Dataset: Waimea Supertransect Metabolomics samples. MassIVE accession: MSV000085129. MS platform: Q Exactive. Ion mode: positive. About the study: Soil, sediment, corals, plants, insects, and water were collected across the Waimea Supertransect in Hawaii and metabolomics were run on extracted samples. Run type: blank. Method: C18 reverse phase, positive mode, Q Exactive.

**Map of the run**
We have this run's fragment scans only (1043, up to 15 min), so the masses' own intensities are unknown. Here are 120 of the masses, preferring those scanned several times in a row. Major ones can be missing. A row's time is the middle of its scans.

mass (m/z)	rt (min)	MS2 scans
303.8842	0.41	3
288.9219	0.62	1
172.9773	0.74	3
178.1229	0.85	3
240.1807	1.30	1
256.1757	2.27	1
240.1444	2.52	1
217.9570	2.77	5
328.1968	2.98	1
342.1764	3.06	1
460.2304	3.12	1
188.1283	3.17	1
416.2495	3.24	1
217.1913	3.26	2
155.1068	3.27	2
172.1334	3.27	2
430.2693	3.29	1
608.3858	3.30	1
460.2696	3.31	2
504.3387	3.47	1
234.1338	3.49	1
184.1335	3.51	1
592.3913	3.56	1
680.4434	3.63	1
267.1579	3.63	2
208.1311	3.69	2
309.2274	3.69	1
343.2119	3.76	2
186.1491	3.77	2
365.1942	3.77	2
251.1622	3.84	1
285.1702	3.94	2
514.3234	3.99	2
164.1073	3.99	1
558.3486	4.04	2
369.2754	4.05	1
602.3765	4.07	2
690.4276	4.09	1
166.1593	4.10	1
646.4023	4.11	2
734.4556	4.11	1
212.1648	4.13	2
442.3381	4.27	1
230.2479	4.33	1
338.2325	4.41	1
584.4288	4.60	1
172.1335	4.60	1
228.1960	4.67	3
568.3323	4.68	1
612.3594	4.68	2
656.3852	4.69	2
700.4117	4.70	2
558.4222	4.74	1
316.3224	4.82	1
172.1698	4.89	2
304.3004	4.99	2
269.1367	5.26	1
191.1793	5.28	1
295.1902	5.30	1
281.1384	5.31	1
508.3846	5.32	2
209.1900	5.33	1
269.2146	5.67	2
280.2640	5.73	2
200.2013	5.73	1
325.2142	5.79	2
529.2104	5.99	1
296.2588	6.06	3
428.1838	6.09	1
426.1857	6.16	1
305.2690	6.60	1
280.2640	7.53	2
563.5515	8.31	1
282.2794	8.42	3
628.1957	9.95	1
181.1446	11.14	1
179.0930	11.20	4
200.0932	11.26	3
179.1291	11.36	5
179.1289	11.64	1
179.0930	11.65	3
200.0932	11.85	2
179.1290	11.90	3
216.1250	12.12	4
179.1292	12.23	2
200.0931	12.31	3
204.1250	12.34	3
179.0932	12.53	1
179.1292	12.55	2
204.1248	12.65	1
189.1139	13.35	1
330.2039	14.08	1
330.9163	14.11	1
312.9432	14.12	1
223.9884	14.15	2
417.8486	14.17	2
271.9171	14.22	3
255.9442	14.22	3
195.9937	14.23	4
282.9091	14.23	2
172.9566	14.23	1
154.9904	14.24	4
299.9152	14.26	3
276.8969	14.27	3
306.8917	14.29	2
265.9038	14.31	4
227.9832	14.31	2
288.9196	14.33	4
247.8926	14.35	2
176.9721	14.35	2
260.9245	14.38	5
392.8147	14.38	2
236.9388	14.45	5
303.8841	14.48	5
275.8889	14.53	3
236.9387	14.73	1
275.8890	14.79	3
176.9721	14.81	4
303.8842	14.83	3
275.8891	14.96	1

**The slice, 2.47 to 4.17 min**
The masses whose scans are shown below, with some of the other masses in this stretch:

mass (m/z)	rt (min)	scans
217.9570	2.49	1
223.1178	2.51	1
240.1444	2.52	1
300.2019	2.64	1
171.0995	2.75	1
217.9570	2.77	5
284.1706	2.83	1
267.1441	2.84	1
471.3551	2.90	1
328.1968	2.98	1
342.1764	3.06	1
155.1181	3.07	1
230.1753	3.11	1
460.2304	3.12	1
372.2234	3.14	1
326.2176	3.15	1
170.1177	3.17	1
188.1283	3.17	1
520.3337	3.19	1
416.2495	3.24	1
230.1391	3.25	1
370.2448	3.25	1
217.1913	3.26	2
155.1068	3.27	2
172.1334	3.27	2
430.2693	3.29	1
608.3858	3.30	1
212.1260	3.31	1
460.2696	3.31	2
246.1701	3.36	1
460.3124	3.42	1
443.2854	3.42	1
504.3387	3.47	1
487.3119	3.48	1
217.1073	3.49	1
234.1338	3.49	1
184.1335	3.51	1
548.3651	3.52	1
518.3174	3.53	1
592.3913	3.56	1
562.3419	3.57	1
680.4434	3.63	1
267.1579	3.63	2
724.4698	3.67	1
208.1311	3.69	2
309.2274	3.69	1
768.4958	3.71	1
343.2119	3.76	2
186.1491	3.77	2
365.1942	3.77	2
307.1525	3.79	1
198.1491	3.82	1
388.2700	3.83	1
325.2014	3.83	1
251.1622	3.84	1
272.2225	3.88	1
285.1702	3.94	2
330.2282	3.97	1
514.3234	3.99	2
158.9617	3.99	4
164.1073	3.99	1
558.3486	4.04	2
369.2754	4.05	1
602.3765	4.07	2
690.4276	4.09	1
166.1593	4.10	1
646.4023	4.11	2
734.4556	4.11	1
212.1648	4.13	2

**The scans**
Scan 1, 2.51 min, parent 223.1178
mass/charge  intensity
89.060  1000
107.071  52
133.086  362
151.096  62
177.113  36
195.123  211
The ion is C9H19O6+.
Annotated peaks: 195.123 C8H19O5+ loss of CO; 151.096 C6H15O4+ loss of C3H4O2; 133.086 C6H13O3+ loss of C3H6O3; 107.071 C4H11O3+; 89.060 C4H9O2+

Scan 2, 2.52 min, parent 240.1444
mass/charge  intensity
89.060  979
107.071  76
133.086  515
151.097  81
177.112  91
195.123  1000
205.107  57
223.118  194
The ion is C9H22NO6+.
Annotated peaks: 223.118 C9H19O6+ loss of NH3; 205.107 C9H17O5+ loss of H2O + NH3; 195.123 C8H19O5+ loss of CH3NO; 177.112 C8H17O4+ loss of CH5NO2; 151.097 C6H15O4+ loss of C3H7NO2; 133.086 C6H13O3+; 107.071 C4H11O3+; 89.060 C4H9O2+

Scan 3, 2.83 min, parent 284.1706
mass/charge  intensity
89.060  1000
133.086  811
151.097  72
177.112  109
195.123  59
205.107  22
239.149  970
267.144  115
The ion is C11H26NO7+.
Annotated peaks: 267.144 C11H23O7+ loss of NH3; 239.149 C10H23O6+ loss of CH3NO; 195.123 C8H19O5+ loss of C3H7NO2; 177.112 C8H17O4+; 151.097 C6H15O4+; 133.086 C6H13O3+; 89.060 C4H9O2+

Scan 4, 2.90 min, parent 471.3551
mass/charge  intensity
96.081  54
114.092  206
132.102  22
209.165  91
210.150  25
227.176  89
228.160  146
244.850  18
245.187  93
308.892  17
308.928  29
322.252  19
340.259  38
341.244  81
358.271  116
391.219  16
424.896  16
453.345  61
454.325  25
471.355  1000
Likely NCCCCCC(=O)NCCCCCC(=O)NCCCCCC(=O)NCCCCCC(=O)O (C24H46N4O5, [M+H]+).
Chance of each structure for C24H46N4O5 [M+H]+: NCCCCCC(=O)NCCCCCC(=O)NCCCCCC(=O)NCCCCCC(=O)O, p=77%; other, p=23%
Annotated peaks: 471.355 precursor; 453.345 C24H45N4O4+ loss of H2O; 358.271 C18H36N3O4+ (*NCCCCCC(=O)NCCCCCC(=O)NCCCCCC(=O)O); 245.187 C12H25N2O3+ (*NCCCCCC(=O)NCCCCCC(=O)O); 228.160 C12H22NO3+ (*CCCCCC(=O)NCCCCCC(=O)O); 227.176 C12H23N2O2+ (*C(=O)CCCCCNC(=O)CCCCCN); 210.150 C12H20NO2+; 209.165 C12H21N2O+; 132.102 C6H14NO2+ (*NCCCCCC(=O)O); 114.092 C6H12NO+ (*C(=O)CCCCCN); 96.081 C6H10N+

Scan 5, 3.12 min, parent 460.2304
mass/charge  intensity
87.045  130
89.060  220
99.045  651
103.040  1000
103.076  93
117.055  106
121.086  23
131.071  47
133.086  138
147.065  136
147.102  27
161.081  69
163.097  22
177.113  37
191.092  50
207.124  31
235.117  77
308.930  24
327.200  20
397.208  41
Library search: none. Ranked ion formulas (unconfirmed): C18H39NO10P+, score 0.48; C20H34N3O9+, score 0.13; C23H35NNaO7+, score 0.08. Fragments with one fitting formula: 117.055 C5H9O3+, 103.076 C5H11O2+, 103.040 C4H7O3+, 99.045 C5H7O2+, 89.060 C4H9O2+, 87.045 C4H7O2+. Possible markers: 89.060 (polyethylene glycol unit).

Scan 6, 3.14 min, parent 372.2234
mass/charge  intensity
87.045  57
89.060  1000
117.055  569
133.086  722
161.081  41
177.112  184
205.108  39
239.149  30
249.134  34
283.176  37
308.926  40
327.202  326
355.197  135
C15H34NO9+; most likely C15H30O9 as [M+NH4]+. No structure assigned.
Chance of each structure for C15H30O9 [M+NH4]+: O=C(O)CCOCCOCCOCCOCCOCCOCCO, p=43%; COC(=O)COCCOCCOCCOCCOCCOCCO, p=9%; other, p=48%
Annotated peaks: 355.197 C15H31O9+ loss of NH3; 327.202 C14H31O8+ loss of CH3NO; 177.112 C8H17O4+; 161.081 C7H13O4+; 133.086 C6H13O3+; 117.055 C5H9O3+; 89.060 C4H9O2+; 87.045 C4H7O2+

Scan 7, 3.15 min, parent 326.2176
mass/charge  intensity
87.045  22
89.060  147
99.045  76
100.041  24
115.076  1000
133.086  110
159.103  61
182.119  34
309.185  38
C14H32NO7+; most likely C14H28O7 as [M+NH4]+. No structure assigned.
Chance of each structure for C14H28O7 [M+NH4]+: CC(=O)CCOCCOCCOCCOCCOCCO, p=41%; C=COCCOCCOCCOCCOCCOCCO, p=26%; CCCC(=O)OCCOCCOCCOCCOCCO, p=3%; other, p=30%
Annotated peaks: 159.103 C8H15O3+; 133.086 C6H13O3+; 115.076 C6H11O2+; 99.045 C5H7O2+; 89.060 C4H9O2+

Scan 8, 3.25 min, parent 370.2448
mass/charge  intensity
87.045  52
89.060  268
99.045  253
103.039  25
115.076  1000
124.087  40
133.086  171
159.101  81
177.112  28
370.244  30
C16H36NO8+; most likely C16H32O8 as [M+NH4]+. No structure assigned.
Annotated peaks: 370.244 precursor; 159.101 C8H15O3+; 133.086 C6H13O3+; 115.076 C6H11O2+; 99.045 C5H7O2+; 89.060 C4H9O2+; 87.045 C4H7O2+

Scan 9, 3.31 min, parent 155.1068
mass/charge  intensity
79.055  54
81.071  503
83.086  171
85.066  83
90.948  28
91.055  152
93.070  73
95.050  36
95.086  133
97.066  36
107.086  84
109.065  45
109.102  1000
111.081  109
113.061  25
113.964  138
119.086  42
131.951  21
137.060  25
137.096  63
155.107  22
The ion is C9H15O2+.
Annotated peaks: 155.107 precursor; 137.096 C9H13O+ loss of H2O; 119.086 C9H11+ loss of 2 H2O; 111.081 C7H11O+ loss of C2H4O; 109.102 C8H13+ loss of CH2O2; 109.065 C7H9O+ loss of C2H6O; 107.086 C8H11+ loss of CH4O2; 95.086 C7H11+ loss of C2H4O2; 93.070 C7H9+ loss of C2H6O2; 91.055 C7H7+; 85.066 C5H9O+ loss of C4H6O; 83.086 C6H11+ loss of C3H4O2; 81.071 C6H9+ loss of C3H6O2; 79.055 C6H7+ loss of C3H8O2

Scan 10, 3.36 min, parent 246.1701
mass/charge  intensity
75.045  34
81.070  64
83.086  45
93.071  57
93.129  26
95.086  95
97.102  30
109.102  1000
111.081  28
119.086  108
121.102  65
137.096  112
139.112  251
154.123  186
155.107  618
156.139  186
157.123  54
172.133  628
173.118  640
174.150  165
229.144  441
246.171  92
The ion is C12H24NO4+.
Annotated peaks: 246.171 precursor; 229.144 C12H21O4+ loss of NH3; 174.150 C9H20NO2+ loss of C3H4O2; 173.118 C9H17O3+ loss of C3H7NO; 172.133 C9H18NO2+ loss of C3H6O2; 157.123 C9H17O2+ loss of C3H7NO2; 156.139 C9H18NO+ loss of C3H6O3; 155.107 C9H15O2+ loss of C3H9NO2; 154.123 C9H16NO+ loss of C3H8O3; 139.112 C9H15O+; 137.096 C9H13O+; 121.102 C9H13+; 119.086 C9H11+; 109.102 C8H13+; 95.086 C7H11+; 93.071 C7H9+; 83.086 C6H11+; 81.070 C6H9+

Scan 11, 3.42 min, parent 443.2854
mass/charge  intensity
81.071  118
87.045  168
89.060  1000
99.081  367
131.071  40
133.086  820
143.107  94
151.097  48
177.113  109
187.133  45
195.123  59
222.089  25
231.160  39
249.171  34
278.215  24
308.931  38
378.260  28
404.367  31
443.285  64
The ion is C20H43O10+. Likely class: Organooxygen compounds.
Annotated peaks: 443.285 precursor; 195.123 C8H19O5+; 187.133 C10H19O3+; 177.113 C8H17O4+; 151.097 C6H15O4+; 143.107 C8H15O2+; 133.086 C6H13O3+; 131.071 C6H11O3+; 99.081 C6H11O+; 89.060 C4H9O2+; 87.045 C4H7O2+; 81.071 C6H9+

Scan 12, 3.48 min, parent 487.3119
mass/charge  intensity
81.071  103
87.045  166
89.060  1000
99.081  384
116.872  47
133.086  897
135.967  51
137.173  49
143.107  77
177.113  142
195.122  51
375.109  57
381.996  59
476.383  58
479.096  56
C22H47O11+; most likely C22H46O11 as [M+H]+. No structure assigned.
Annotated peaks: 177.113 C8H17O4+; 143.107 C8H15O2+; 133.086 C6H13O3+; 99.081 C6H11O+; 89.060 C4H9O2+; 87.045 C4H7O2+; 81.071 C6H9+

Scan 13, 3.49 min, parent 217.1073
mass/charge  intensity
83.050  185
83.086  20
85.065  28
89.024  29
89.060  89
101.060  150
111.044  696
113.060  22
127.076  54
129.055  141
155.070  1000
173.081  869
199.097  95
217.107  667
The ion is C10H17O5+.
Annotated peaks: 217.107 precursor; 199.097 C10H15O4+ loss of H2O; 173.081 C8H13O4+ loss of C2H4O; 155.070 C8H11O3+ loss of C2H6O2; 129.055 C6H9O3+ loss of C4H8O2; 127.076 C7H11O2+ loss of C3H6O3; 111.044 C6H7O2+; 101.060 C5H9O2+; 89.060 C4H9O2+; 83.050 C5H7O+

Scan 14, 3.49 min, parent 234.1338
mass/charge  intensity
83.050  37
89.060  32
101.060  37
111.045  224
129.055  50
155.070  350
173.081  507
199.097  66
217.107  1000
The ion is C10H20NO5+.
Annotated peaks: 217.107 C10H17O5+ loss of NH3; 199.097 C10H15O4+ loss of H2O + NH3; 173.081 C8H13O4+ loss of C2H7NO; 155.070 C8H11O3+; 129.055 C6H9O3+; 111.045 C6H7O2+

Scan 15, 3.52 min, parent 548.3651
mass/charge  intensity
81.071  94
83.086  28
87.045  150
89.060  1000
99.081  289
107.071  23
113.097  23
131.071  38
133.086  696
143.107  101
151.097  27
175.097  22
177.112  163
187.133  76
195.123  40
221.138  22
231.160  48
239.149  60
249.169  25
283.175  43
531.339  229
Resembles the [M+NH4]+ spectrum of undecaethylene glycol (OCCOCCOCCOCCOCCOCCOCCOCCOCCOCCOCCO, m/z 520.3328); the precursor differs by +C2H4. So [M+NH4]+ of C24H50O12. The link is tentative.
Annotated peaks: 531.339 C24H51O12+ loss of NH3; 177.112 C8H17O4+; 175.097 C8H15O4+; 133.086 C6H13O3+; 131.071 C6H11O3+; 89.060 C4H9O2+; 87.045 C4H7O2+

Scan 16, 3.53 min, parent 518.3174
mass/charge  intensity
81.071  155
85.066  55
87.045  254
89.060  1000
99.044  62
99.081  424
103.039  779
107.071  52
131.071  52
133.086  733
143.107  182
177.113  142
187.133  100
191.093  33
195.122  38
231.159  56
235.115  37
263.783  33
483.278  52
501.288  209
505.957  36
C22H48NO12+; most likely C22H44O12 as [M+NH4]+. No structure assigned.
Annotated peaks: 187.133 C10H19O3+; 177.113 C8H17O4+; 143.107 C8H15O2+; 133.086 C6H13O3+; 131.071 C6H11O3+; 107.071 C4H11O3+; 103.039 C4H7O3+; 99.081 C6H11O+; 99.044 C5H7O2+; 89.060 C4H9O2+; 87.045 C4H7O2+; 85.066 C5H9O+; 81.071 C6H9+

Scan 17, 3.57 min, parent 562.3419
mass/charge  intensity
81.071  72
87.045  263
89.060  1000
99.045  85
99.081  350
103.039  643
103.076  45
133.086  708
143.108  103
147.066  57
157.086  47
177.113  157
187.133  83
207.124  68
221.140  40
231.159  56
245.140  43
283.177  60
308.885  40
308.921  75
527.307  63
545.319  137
The ion is C24H52NO13+.
Annotated peaks: 545.319 C24H49O13+ loss of NH3; 527.307 C24H47O12+ loss of H2O + NH3; 283.177 C12H27O7+; 245.140 C12H21O5+; 231.159 C12H23O4+; 221.140 C10H21O5+; 207.124 C9H19O5+; 187.133 C10H19O3+; 177.113 C8H17O4+; 157.086 C8H13O3+; 147.066 C6H11O4+; 143.108 C8H15O2+; 133.086 C6H13O3+; 103.076 C5H11O2+; 103.039 C4H7O3+; 99.081 C6H11O+; 99.045 C5H7O2+; 89.060 C4H9O2+; 87.045 C4H7O2+; 81.071 C6H9+

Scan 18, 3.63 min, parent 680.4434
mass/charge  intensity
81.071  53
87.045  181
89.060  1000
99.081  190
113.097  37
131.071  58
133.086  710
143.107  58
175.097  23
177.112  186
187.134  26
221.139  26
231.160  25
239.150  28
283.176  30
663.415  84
C30H66NO15+; most likely C30H62O15 as [M+NH4]+. No structure assigned.
Chance of each structure for C30H62O15 [M+NH4]+: CCOCCOCCOCCOCCOCCOCCOCCOCCOCCOCCOCCOCCOCCOCCO, p=43%; OCCOCCOCCOCCOCCOCCOCCCCOCCOCCOCCOCCOCCOCCOCCO, p=17%; other, p=40%
Annotated peaks: 177.112 C8H17O4+; 143.107 C8H15O2+; 133.086 C6H13O3+; 131.071 C6H11O3+; 99.081 C6H11O+; 89.060 C4H9O2+; 87.045 C4H7O2+; 81.071 C6H9+

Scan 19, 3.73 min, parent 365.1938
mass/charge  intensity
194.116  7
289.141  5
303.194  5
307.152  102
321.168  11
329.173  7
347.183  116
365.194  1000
C18H30NaO6+; most likely C18H30O6 as [M+Na]+. No structure assigned.
Chance of each structure for C18H30O6 [M+Na]+: 2,3-Dinor-TXB2 (LMFA03030003), CCCCCC(O)C=CC1OC(O)CC(O)C1CC=CCC(=O)O, p=6%; 2,3-Dinor-6-keto-prostaglandin F1 a, CCCCCC(O)C=CC1C(O)CC(O)C1CC(=O)CCC(=O)O, p=5%; other, p=89%
Annotated peaks: 365.194 precursor; 347.183 C18H28NaO5+ loss of H2O; 321.168 C16H26NaO5+ loss of C2H4O; 303.194 C17H28NaO3+ loss of CH2O3; 289.141 C15H22NaO4+ loss of C3H8O2

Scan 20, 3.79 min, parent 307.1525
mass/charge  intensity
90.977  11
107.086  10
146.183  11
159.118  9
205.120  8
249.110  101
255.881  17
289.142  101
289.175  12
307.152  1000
The ion is C15H24NaO5+.
Annotated peaks: 307.152 precursor; 289.142 C15H22NaO4+ loss of H2O; 249.110 C12H18NaO4+ loss of C3H6O; 205.120 C11H18NaO2+; 159.118 C12H15+; 107.086 C8H11+

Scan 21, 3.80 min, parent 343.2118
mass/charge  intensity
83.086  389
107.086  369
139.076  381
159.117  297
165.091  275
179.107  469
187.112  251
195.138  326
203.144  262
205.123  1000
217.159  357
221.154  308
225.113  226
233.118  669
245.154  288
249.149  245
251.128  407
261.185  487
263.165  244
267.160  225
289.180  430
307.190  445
Appears at about the same time as scan 19, and the two masses fit one molecule, C18H30O6, as [M+Na]+ there and [M+H]+ here. The ion is then C18H31O6+.
Annotated peaks: 289.180 C18H25O3+ loss of 3 H2O; 267.160 C15H23O4+ loss of C3H8O2; 263.165 C16H23O3+; 261.185 C17H25O2+; 249.149 C15H21O3+; 245.154 C16H21O2+; 225.113 C12H17O4+; 217.159 C15H21O+; 195.138 C12H19O2+; 187.112 C13H15O+; 179.107 C11H15O2+; 165.091 C10H13O2+; 159.117 C12H15+; 139.076 C8H11O2+; 107.086 C8H11+; 83.086 C6H11+

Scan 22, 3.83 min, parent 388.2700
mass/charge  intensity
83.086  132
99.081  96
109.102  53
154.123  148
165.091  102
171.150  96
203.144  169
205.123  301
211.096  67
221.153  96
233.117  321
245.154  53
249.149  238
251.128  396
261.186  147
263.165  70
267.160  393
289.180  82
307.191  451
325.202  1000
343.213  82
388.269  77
Tentative composition C20H38NO6+.
Annotated peaks: 388.269 precursor; 343.213 C18H31O6+ loss of C2H7N; 325.202 C18H29O5+; 307.191 C18H27O4+; 261.186 C17H25O2+; 205.123 C13H17O2+; 203.144 C14H19O+; 165.091 C10H13O2+; 154.123 C9H16NO+; 109.102 C8H13+; 99.081 C6H11O+; 83.086 C6H11+

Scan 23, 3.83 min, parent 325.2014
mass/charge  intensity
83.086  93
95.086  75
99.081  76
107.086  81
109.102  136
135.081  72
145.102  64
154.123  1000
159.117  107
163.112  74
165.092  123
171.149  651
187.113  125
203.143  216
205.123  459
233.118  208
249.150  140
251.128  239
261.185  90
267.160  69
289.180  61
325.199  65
The ion is C18H29O5+. A better scan would help confirm this. Much of the strong signal is not assigned to this ion.

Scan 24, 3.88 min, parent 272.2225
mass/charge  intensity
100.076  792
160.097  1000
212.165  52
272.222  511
C15H30NO3+; most likely C15H29NO3 as [M+H]+. No structure assigned.
Chance of each structure for C15H29NO3 [M+H]+: octyl 5-acetamidopentanoate, CCCCCCCCOC(=O)CCCCNC(C)=O, p=32%; octan-2-yl 5-acetamidopentanoate, CCCCCCC(C)OC(=O)CCCCNC(C)=O, p=6%; other, p=62%
Annotated peaks: 272.222 precursor; 212.165 C12H22NO2+ loss of C3H8O; 160.097 C7H14NO3+; 100.076 C5H10NO+

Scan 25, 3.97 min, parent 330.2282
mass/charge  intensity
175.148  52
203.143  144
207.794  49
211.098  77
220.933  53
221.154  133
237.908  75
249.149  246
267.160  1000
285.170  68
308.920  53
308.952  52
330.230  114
Tentatively Arteether, CCOC1OC2OC3(C)CCC4C(C)CCC(C1C)C24OO3 (C17H28O5, [M+NH4]+).
Chance of each structure for C17H28O5 [M+NH4]+: Arteether, CCOC1OC2OC3(C)CCC4C(C)CCC(C1C)C24OO3, p=62%; ethyl 4,5-dioxo-2,3-dipentyloxolane-2-carboxylate, CCCCCC1C(=O)C(=O)OC1(CCCCC)C(=O)OCC, p=5%; CCOC1CC2C(C)CCC3C(C)COC4OC1(C)OOC432, p=4%; other, p=29%
Annotated peaks: 330.230 precursor; 285.170 C15H25O5+ loss of C2H7N; 267.160 C15H23O4+; 249.149 C15H21O3+; 221.154 C14H21O2+; 203.143 C14H19O+; 175.148 C13H19+

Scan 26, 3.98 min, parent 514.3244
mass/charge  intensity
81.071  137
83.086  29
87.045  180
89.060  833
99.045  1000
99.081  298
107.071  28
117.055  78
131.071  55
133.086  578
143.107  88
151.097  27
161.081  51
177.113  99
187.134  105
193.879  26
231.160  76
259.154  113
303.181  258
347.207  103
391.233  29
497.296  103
C23H48NO11+; most likely C23H44O11 as [M+NH4]+. No structure assigned.
Annotated peaks: 231.160 C12H23O4+; 187.134 C10H19O3+; 177.113 C8H17O4+; 161.081 C7H13O4+; 143.107 C8H15O2+; 133.086 C6H13O3+; 131.071 C6H11O3+; 117.055 C5H9O3+; 99.081 C6H11O+; 99.045 C5H7O2+; 89.060 C4H9O2+; 87.045 C4H7O2+; 81.071 C6H9+

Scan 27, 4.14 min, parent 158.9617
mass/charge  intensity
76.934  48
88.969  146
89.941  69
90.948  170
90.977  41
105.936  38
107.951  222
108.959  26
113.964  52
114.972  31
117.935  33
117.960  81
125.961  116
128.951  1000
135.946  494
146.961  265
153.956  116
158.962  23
Reads as salt cluster ion.

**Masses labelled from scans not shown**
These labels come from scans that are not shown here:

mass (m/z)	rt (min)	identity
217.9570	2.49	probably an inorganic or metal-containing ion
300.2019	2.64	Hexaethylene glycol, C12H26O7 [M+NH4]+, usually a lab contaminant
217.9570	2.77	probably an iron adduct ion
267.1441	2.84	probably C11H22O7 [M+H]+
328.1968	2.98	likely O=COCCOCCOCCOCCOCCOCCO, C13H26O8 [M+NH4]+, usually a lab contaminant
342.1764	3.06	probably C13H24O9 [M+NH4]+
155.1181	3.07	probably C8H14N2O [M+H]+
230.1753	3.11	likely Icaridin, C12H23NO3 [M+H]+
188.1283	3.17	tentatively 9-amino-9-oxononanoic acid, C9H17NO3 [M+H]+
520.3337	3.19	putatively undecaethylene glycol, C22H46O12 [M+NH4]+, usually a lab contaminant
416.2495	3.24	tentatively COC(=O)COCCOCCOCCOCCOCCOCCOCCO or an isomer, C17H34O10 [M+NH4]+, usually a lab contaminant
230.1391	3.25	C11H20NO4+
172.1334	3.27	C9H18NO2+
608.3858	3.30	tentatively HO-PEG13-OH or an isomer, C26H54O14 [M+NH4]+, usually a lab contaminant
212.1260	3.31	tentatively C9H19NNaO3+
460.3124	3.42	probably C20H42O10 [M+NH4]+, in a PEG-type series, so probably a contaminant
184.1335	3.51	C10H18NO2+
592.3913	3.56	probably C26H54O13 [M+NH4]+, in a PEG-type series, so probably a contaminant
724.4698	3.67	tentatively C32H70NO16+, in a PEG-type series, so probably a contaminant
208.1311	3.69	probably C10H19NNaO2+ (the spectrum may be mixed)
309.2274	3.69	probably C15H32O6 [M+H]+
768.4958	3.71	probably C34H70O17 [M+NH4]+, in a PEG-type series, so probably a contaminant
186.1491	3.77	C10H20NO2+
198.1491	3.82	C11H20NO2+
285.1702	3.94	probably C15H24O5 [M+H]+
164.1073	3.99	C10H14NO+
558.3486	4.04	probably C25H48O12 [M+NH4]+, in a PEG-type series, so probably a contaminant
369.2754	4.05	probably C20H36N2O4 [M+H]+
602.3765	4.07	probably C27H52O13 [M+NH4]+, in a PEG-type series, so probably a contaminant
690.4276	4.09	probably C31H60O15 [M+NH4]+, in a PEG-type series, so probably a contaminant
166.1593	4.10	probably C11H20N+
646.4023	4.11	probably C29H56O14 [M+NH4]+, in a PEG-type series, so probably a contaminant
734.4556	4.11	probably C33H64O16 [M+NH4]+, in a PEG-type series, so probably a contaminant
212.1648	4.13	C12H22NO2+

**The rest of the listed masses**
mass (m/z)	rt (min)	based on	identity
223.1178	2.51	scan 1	C9H19O6+
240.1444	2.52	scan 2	C9H22NO6+, in a PEG-type series, so probably a contaminant
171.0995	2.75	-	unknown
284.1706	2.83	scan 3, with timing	probably [M+NH4]+ of the molecule that gives 267.1441 (C11H22O7)
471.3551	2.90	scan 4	likely NCCCCCC(=O)NCCCCCC(=O)NCCCCCC(=O)NCCCCCC(=O)O, C24H46N4O5 [M+H]+, usually a lab contaminant
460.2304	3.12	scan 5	unknown
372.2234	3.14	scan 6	probably C15H30O9 [M+NH4]+, in a PEG-type series, so probably a contaminant
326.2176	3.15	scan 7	probably C14H28O7 [M+NH4]+
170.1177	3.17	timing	probably [M+H-H2O]+ of the molecule that gives 188.1283 (tentatively 9-amino-9-oxononanoic acid)
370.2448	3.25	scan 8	probably C16H32O8 [M+NH4]+
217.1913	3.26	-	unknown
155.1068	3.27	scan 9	C9H15O2+
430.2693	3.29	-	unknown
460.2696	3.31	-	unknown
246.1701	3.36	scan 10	C12H24NO4+
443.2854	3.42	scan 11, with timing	probably [M+H]+ of the molecule that gives 460.3124 (C20H42O10), in a PEG-type series, so probably a contaminant
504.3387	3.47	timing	probably [M+NH4]+ of the molecule that gives 487.3119 (C22H46O11)
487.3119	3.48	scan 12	probably C22H46O11 [M+H]+
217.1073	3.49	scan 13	C10H17O5+
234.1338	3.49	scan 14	C10H20NO5+
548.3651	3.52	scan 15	probably C24H50O12 [M+NH4]+, in a PEG-type series, so probably a contaminant
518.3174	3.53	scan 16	probably C22H44O12 [M+NH4]+
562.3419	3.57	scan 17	C24H52NO13+
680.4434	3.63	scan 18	probably C30H62O15 [M+NH4]+, in a PEG-type series, so probably a contaminant
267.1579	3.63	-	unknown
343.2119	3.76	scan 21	probably C18H30O6 [M+H]+
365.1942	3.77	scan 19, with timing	probably [M+Na]+ of the molecule that gives 343.2119 (C18H30O6)
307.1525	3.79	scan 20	C15H24NaO5+
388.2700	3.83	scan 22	tentatively C20H38NO6+
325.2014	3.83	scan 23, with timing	probably [M+H-H2O]+ of the molecule that gives 343.2119 (C18H30O6)
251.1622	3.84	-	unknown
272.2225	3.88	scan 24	probably C15H29NO3 [M+H]+
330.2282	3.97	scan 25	tentatively Arteether, C17H28O5 [M+NH4]+
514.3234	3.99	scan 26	probably C23H44O11 [M+NH4]+, in a PEG-type series, so probably a contaminant
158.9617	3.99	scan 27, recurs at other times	probably a salt cluster ion (perhaps background, or a peak's tail)

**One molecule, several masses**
- At 2.84 min, 2 masses probably come from one molecule, C11H22O7: 267.1441 [M+H]+ and 284.1706 [M+NH4]+.
- At 3.17 min, 2 masses probably come from one molecule, tentatively 9-amino-9-oxononanoic acid (C9H17NO3): 188.1283 [M+H]+ and 170.1177 [M+H-H2O]+.
- At 3.42 min, 2 masses probably come from one molecule, C20H42O10, in a PEG-type series, so probably a contaminant: 460.3124 [M+NH4]+ and 443.2854 [M+H]+.
- At 3.48 min, 2 masses probably come from one molecule, C22H46O11: 487.3119 [M+H]+ and 504.3387 [M+NH4]+.
- At 3.76 min, 3 masses probably come from one molecule, C18H30O6: 343.2119 [M+H]+, 365.1942 [M+Na]+ and 325.2014 [M+H-H2O]+.